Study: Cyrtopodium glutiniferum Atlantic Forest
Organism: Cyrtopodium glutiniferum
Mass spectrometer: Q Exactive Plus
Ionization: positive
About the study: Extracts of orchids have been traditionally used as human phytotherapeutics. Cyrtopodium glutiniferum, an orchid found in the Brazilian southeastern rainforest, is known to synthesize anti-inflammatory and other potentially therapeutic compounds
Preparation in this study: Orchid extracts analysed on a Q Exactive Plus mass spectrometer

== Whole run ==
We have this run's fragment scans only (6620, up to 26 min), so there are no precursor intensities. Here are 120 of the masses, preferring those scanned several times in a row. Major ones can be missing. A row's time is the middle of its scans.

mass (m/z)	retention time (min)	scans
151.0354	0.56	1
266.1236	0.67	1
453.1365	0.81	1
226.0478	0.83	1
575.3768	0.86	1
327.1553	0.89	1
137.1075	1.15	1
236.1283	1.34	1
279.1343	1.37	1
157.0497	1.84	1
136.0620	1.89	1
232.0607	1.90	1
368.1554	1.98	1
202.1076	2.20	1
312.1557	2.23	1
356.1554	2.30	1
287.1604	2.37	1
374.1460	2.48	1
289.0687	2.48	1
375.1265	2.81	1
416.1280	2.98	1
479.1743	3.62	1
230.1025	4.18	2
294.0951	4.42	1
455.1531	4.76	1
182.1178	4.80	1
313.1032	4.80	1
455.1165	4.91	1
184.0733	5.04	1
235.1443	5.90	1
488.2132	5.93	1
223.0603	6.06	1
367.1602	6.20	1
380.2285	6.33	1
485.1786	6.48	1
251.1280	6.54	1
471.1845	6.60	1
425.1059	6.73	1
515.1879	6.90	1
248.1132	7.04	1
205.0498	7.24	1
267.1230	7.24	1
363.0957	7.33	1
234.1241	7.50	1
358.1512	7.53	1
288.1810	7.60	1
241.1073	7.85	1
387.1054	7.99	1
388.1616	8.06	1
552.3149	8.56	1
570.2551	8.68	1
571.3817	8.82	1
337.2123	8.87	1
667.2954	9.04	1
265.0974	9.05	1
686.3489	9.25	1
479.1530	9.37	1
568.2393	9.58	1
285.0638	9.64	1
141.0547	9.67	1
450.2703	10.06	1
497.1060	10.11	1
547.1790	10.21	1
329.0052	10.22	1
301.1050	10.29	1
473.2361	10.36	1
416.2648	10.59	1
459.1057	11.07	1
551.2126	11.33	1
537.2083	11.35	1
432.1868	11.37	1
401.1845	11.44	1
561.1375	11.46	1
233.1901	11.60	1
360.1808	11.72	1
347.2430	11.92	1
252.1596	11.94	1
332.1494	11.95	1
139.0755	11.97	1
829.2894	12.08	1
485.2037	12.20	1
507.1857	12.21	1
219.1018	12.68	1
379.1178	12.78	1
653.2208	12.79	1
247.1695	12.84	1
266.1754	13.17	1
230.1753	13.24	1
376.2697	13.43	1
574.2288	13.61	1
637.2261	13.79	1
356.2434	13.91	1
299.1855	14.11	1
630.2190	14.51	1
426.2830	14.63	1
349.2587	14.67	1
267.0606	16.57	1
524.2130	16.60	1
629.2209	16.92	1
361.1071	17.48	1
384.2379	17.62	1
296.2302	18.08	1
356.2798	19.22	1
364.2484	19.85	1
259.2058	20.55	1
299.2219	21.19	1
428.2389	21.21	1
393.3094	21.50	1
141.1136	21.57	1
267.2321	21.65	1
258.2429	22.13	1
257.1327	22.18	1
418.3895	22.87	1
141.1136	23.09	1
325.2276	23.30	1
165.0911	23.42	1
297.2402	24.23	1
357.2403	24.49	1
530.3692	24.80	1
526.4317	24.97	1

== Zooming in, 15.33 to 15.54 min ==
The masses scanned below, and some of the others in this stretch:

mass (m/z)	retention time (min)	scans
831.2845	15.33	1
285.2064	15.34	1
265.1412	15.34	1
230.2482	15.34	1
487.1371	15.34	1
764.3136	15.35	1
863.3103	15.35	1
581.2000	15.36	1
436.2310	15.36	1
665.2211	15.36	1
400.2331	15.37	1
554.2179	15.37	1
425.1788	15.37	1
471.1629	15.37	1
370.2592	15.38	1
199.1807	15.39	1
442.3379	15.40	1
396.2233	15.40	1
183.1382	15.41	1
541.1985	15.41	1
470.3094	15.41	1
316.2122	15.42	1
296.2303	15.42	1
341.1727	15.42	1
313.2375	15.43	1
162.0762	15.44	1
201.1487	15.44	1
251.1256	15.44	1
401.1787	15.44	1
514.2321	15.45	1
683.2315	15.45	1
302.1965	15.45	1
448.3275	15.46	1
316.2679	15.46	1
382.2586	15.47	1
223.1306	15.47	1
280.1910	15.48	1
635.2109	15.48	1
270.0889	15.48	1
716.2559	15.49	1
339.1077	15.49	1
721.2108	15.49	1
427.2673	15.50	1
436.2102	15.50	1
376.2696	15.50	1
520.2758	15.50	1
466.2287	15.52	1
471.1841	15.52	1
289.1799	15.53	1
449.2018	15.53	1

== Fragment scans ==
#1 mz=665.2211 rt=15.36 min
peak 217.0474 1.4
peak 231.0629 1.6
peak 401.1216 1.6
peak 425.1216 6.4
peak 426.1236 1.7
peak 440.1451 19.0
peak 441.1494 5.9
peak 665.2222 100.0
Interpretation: Likely formula C33H38O13 ([M+Na]+, ion C33H38NaO13+). (p = 0.99).
Possible structures for C33H38O13 [M+Na]+ (probability):
HDPP-syringaresinol, COc1cc(C(=O)C(CO)Oc2c(OC)cc(C3OCC4C(c5cc(OC)c(O)c(OC)c5)OCC34)cc2OC)cc(OC)c1O (in silico) (23%)
none of these (77%)

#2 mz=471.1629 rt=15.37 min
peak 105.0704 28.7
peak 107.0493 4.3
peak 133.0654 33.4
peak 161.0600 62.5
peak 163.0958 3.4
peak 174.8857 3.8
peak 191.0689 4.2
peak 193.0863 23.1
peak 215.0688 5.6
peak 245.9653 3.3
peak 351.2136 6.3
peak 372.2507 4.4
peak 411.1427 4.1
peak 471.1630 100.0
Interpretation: Likely formula C23H28O9 ([M+Na]+, ion C23H28NaO9+). (p = 0.97).
Possible structures for C23H28O9 [M+Na]+ (probability):
COc1cc(C(O)C(CO)Oc2c(OC)cc(C=CCOC(C)=O)cc2OC)ccc1O (in silico) (10%)
none of these (90%)

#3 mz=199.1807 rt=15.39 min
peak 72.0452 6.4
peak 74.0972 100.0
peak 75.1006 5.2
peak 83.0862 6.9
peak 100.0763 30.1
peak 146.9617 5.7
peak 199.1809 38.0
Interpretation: Likely formula C11H22N2O ([M+H]+, ion C11H23N2O+). (p = 0.97). Likely class: Organic carbonic acids and derivatives.
Possible structures for C11H22N2O [M+H]+ (probability):
3-cyclohexyl-1,1-diethylurea, CCN(CC)C(=O)NC1CCCCC1 (17%)
3-(cyclopentylmethyl)-1,1-diethylurea, CCN(CC)C(=O)NCC1CCCC1 (5%)
none of these (78%)

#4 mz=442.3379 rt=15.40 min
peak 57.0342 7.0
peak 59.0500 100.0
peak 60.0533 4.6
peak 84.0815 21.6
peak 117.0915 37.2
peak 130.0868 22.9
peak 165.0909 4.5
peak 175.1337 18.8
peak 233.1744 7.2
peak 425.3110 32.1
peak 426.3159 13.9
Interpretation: The ion is C21H48NO8+. (p = 1.00)

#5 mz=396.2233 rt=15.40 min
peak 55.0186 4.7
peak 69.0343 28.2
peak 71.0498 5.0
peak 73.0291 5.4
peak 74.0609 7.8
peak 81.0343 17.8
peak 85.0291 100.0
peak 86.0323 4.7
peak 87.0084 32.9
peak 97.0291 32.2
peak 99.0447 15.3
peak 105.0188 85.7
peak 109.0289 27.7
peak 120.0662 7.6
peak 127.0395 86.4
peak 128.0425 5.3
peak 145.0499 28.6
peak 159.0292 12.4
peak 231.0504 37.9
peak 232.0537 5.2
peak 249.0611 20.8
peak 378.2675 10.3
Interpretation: Likely formula C17H30O9 ([M+NH4]+, ion C17H34NO9+). (p = 0.98). Likely class: Fatty Acyls.
Possible structures for C17H30O9 [M+NH4]+ (probability):
CCCCCCCCOC1OC(COC(=O)CC(=O)O)C(O)C(O)C1O (in silico) (17%)
none of these (83%)

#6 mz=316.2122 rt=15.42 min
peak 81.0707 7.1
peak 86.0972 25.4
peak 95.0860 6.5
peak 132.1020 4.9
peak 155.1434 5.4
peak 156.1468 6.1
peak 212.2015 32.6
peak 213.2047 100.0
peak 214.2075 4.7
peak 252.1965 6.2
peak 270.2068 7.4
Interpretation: Likely formula C16H29NO5 ([M+H]+, ion C16H30NO5+).

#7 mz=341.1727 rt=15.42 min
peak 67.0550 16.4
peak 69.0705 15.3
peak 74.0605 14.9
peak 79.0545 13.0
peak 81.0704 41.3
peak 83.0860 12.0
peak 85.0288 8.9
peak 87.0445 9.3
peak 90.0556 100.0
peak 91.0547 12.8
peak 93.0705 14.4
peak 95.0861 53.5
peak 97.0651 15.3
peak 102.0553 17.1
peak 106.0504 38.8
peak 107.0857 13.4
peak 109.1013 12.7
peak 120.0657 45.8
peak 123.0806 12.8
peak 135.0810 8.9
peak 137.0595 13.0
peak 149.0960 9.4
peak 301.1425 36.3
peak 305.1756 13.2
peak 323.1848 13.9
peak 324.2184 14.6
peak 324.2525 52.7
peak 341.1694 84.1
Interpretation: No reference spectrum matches. Formula: undetermined. Fragments with one fitting formula: 120.0657 C4H10NO3+, 106.0504 C3H8NO3+, 95.0861 C7H11+, 90.0556 C3H8NO2+, 81.0704 C6H9+.

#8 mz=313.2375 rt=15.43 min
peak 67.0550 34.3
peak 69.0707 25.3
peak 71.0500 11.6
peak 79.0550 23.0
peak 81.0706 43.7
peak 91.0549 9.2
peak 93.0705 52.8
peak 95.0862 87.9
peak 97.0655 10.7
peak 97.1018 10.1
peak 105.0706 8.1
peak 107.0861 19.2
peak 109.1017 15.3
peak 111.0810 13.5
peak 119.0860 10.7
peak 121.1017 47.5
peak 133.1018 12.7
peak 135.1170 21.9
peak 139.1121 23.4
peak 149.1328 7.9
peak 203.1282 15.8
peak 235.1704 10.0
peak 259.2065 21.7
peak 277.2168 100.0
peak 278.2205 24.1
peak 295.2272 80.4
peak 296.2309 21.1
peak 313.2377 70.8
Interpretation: Likely formula C18H32O4 ([M+H]+, ion C18H33O4+). (p = 0.75)

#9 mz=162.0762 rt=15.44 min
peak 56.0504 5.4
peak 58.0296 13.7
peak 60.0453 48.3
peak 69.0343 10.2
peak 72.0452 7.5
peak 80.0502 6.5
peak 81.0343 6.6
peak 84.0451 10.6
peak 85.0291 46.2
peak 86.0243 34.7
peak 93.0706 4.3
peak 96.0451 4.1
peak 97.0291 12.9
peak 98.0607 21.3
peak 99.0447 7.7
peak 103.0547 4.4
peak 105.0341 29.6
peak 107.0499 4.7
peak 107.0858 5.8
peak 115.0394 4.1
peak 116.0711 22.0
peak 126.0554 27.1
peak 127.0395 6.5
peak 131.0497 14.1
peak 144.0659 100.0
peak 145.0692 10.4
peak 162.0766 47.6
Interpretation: The ion is C6H12NO4+. (p = 1.00).
Possible structures (probability):
2-amino-3,4,5,6-tetrahydroxyhexanal, NC(C=O)C(O)C(O)C(O)CO as [M+H-H2O]+ (11%)
Glucosamine, NC1C(O)OC(CO)C(O)C1O as [M+H-H2O]+ (5%)
3-amino-2,3-dideoxy-scyllo-inosose, NC1CC(=O)C(O)C(O)C1O as [M+H]+ (3%)
none of these (81%)

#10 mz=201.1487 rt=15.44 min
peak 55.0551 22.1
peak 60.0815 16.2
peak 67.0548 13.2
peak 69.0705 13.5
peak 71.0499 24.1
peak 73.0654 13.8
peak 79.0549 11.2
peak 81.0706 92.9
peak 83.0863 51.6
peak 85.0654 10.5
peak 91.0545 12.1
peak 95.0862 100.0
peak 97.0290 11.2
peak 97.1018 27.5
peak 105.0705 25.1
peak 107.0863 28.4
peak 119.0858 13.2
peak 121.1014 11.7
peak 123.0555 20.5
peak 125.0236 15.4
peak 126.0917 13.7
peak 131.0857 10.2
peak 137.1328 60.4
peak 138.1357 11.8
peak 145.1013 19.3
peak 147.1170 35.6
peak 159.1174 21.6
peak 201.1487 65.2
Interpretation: Likely formula C11H20O3 ([M+H]+, ion C11H21O3+). (p = 0.97)

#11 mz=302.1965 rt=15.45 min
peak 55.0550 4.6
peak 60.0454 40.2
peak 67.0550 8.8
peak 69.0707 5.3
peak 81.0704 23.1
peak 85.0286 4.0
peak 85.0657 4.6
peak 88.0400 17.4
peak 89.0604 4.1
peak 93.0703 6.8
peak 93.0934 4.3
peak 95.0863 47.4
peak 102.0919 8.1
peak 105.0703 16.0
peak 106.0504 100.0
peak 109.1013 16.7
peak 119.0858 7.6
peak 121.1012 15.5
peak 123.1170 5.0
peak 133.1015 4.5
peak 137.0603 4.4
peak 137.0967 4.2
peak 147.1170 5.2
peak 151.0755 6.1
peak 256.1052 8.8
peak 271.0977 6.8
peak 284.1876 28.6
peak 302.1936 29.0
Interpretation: Likely formula C15H27NO5 ([M+H]+, ion C15H28NO5+). (p = 0.95)

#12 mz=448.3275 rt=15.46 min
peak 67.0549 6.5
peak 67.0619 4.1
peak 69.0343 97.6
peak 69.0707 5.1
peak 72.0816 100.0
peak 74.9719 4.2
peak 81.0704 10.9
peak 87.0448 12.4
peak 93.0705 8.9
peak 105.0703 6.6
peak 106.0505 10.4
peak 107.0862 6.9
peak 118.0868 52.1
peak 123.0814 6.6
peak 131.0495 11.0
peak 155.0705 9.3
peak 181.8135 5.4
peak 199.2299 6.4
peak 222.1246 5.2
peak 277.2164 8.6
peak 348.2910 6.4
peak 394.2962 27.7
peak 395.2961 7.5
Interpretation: Tentative composition C23H46NO7+. (p = 0.51)

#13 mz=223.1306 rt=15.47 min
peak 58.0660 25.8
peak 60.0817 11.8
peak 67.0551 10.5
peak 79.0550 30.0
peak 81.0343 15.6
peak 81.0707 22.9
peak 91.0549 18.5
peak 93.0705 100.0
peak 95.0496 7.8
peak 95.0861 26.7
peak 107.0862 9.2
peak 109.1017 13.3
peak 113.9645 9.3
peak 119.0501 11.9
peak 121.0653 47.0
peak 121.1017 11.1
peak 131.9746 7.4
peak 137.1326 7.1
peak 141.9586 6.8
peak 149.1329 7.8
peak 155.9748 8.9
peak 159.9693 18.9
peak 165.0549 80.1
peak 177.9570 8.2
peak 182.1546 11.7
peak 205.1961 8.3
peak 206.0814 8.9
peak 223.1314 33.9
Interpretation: Elutes with scan 10, and together they fit one molecule, C11H20O3, as [M+H]+ there and [M+Na]+ here. The ion is then C11H20NaO3+.

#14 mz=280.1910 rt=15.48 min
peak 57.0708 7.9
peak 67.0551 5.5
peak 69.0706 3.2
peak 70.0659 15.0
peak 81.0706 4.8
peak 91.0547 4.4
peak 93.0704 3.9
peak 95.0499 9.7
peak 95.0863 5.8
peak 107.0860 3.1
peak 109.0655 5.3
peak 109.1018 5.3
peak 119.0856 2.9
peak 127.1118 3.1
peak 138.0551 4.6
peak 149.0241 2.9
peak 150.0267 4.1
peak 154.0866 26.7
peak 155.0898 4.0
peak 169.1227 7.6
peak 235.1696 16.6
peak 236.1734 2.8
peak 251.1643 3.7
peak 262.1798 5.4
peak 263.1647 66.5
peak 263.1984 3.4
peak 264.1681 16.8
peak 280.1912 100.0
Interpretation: The ion is C16H26NO3+. (p = 1.00)

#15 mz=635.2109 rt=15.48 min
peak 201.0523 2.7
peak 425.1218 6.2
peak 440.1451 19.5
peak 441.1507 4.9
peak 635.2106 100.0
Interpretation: Likely formula C32H36O12 ([M+Na]+, ion C32H36NaO12+). (p = 0.98) Likely class: Furanoid lignans.

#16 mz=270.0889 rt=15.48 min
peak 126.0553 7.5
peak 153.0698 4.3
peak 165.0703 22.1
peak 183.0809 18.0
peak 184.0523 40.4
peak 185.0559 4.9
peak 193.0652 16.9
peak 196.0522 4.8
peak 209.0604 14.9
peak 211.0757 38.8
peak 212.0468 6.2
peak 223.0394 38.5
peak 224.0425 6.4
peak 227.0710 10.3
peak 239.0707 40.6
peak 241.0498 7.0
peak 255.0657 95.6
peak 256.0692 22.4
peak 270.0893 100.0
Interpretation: Probably not a sample metabolite as such: calcium adduct ion, CaC10H18N2O4+. (p = 0.77)

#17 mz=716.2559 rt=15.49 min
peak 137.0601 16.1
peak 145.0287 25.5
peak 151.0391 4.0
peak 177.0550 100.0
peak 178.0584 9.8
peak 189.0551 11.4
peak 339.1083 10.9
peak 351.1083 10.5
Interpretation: Likely formula C35H38O15 ([M+NH4]+, ion C35H42NO15+). (p = 0.97) Likely class: Organooxygen compounds.

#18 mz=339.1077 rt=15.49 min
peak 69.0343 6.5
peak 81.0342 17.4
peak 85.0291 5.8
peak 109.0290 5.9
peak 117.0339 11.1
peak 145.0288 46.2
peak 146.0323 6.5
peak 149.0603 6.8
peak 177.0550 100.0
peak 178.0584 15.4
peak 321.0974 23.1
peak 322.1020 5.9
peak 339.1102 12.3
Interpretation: The ion is C16H19O8+. (p = 1.00)

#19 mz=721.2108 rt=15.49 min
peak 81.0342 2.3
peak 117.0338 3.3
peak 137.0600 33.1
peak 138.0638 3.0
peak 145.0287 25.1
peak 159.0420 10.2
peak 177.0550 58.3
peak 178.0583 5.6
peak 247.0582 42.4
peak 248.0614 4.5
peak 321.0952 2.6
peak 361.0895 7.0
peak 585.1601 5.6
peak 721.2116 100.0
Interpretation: Comes out with scan 17, and together they fit one molecule, C35H38O15, as [M+NH4]+ there and [M+Na]+ here. That would make the ion C35H38NaO15+.

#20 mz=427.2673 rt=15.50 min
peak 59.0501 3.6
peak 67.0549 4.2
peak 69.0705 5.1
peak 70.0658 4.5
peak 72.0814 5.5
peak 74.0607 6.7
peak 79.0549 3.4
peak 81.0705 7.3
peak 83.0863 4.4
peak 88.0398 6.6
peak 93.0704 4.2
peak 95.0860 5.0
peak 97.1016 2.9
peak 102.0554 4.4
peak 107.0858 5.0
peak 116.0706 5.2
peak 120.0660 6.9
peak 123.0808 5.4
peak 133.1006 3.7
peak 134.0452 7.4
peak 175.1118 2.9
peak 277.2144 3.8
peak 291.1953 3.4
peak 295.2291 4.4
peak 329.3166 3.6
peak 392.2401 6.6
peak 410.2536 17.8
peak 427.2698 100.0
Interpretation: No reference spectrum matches. Formula: undetermined. Fragments with one fitting formula: 120.0660 C4H10NO3+, 88.0398 C3H6NO2+, 81.0705 C6H9+, 74.0607 C3H8NO+, 72.0814 C4H10N+.

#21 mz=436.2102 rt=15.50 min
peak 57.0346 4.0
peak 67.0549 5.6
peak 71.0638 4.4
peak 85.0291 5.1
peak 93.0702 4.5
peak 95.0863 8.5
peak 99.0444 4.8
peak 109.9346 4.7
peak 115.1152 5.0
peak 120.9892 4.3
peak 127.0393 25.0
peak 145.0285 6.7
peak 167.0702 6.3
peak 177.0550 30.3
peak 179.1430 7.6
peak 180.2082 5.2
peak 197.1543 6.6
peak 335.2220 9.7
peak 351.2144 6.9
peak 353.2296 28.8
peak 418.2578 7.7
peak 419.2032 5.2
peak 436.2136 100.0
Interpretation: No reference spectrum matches. Formula: undetermined. Fragments with one fitting formula: 127.0393 C6H7O3+, 99.0444 C5H7O2+, 95.0863 C7H11+, 85.0291 C4H5O2+, 67.0549 C5H7+.

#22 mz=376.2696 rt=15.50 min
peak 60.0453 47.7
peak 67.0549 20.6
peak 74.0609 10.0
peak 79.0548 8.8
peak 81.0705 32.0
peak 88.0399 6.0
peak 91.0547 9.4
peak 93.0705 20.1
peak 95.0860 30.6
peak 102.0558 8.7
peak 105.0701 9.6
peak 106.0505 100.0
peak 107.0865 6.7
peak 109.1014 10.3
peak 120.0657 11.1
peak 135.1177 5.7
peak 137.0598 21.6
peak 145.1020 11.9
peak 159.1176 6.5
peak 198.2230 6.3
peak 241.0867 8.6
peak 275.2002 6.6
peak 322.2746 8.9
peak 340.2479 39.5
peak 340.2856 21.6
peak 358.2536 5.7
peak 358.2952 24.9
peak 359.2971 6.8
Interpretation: Likely formula C19H37NO6 ([M+H]+, ion C19H38NO6+). (p = 0.95)

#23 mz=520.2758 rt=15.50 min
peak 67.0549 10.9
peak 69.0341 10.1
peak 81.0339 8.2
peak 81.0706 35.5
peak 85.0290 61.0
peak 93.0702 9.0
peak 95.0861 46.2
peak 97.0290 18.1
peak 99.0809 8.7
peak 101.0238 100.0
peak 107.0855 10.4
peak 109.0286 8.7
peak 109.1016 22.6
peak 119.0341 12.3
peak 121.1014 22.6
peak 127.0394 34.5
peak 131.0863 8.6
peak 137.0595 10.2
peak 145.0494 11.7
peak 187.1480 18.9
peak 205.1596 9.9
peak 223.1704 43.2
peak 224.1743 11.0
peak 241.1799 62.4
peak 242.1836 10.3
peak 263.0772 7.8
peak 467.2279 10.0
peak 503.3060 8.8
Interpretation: Likely formula C24H38O11 ([M+NH4]+, ion C24H42NO11+). (p = 0.99)

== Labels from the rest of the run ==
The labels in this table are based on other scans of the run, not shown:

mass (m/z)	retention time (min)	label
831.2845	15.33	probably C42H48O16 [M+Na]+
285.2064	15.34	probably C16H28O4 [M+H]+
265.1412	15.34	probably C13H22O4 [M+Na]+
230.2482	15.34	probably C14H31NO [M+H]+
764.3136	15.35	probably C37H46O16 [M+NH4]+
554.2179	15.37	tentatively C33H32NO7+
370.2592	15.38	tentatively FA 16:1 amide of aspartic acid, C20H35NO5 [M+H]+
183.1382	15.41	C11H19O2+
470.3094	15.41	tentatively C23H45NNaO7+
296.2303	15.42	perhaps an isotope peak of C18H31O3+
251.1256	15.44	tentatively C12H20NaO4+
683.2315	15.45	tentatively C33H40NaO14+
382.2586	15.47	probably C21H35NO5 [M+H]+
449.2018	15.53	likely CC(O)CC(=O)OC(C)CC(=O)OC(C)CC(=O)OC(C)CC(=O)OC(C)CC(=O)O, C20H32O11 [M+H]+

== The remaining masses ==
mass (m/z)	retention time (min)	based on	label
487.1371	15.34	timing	probably [M+K]+ of the molecule that gives 471.1629 (C23H28O9)
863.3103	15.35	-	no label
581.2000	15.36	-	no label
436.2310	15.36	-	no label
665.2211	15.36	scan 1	probably C33H38O13 [M+Na]+
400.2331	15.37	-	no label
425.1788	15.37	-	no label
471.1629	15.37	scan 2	probably C23H28O9 [M+Na]+
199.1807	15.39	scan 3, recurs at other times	probably C11H22N2O [M+H]+ (perhaps background, or a peak's tail)
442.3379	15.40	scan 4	C21H48NO8+
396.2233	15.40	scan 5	probably C17H30O9 [M+NH4]+
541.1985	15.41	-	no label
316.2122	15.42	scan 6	probably C16H29NO5 [M+H]+
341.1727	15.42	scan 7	no label
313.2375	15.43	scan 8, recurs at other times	probably C18H32O4 [M+H]+ (perhaps background, or a peak's tail)
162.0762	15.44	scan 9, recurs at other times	C6H12NO4+ (perhaps background, or a peak's tail)
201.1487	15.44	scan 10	probably C11H20O3 [M+H]+
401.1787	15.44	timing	probably [M+Na]+ of the molecule that gives 396.2233 (C17H30O9)
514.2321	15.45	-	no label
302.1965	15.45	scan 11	probably C15H27NO5 [M+H]+
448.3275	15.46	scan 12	tentatively C23H46NO7+
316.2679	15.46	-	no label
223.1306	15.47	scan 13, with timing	probably [M+Na]+ of the molecule that gives 201.1487 (C11H20O3)
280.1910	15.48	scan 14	C16H26NO3+
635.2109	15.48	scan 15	probably C32H36O12 [M+Na]+
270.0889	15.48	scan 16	probably a calcium adduct ion
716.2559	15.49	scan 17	probably C35H38O15 [M+NH4]+
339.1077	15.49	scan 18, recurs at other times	C16H19O8+ (perhaps background, or a peak's tail)
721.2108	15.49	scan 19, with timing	probably [M+Na]+ of the molecule that gives 716.2559 (C35H38O15)
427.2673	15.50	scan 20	no label
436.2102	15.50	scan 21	no label
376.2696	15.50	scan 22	probably C19H37NO6 [M+H]+
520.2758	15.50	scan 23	probably C24H38O11 [M+NH4]+
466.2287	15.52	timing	probably [M+NH4]+ of the molecule that gives 449.2018 (C20H32O11)
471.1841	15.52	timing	probably [M+Na]+ of the molecule that gives 449.2018 (C20H32O11)
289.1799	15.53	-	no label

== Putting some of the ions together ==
- At 15.37 min, 2 masses probably come from one molecule, C23H28O9: 471.1629 [M+Na]+ and 487.1371 [M+K]+.
- At 15.40 min, 2 masses probably come from one molecule, C17H30O9: 396.2233 [M+NH4]+ and 401.1787 [M+Na]+.
- At 15.44 min, 2 masses probably come from one molecule, C11H20O3: 201.1487 [M+H]+ and 223.1306 [M+Na]+.
- At 15.49 min, 2 masses probably come from one molecule, C35H38O15: 716.2559 [M+NH4]+ and 721.2108 [M+Na]+.
- At 15.53 min, 3 masses probably come from one molecule, likely CC(O)CC(=O)OC(C)CC(=O)OC(C)CC(=O)OC(C)CC(=O)OC(C)CC(=O)O (C20H32O11): 449.2018 [M+H]+, 471.1841 [M+Na]+ and 466.2287 [M+NH4]+.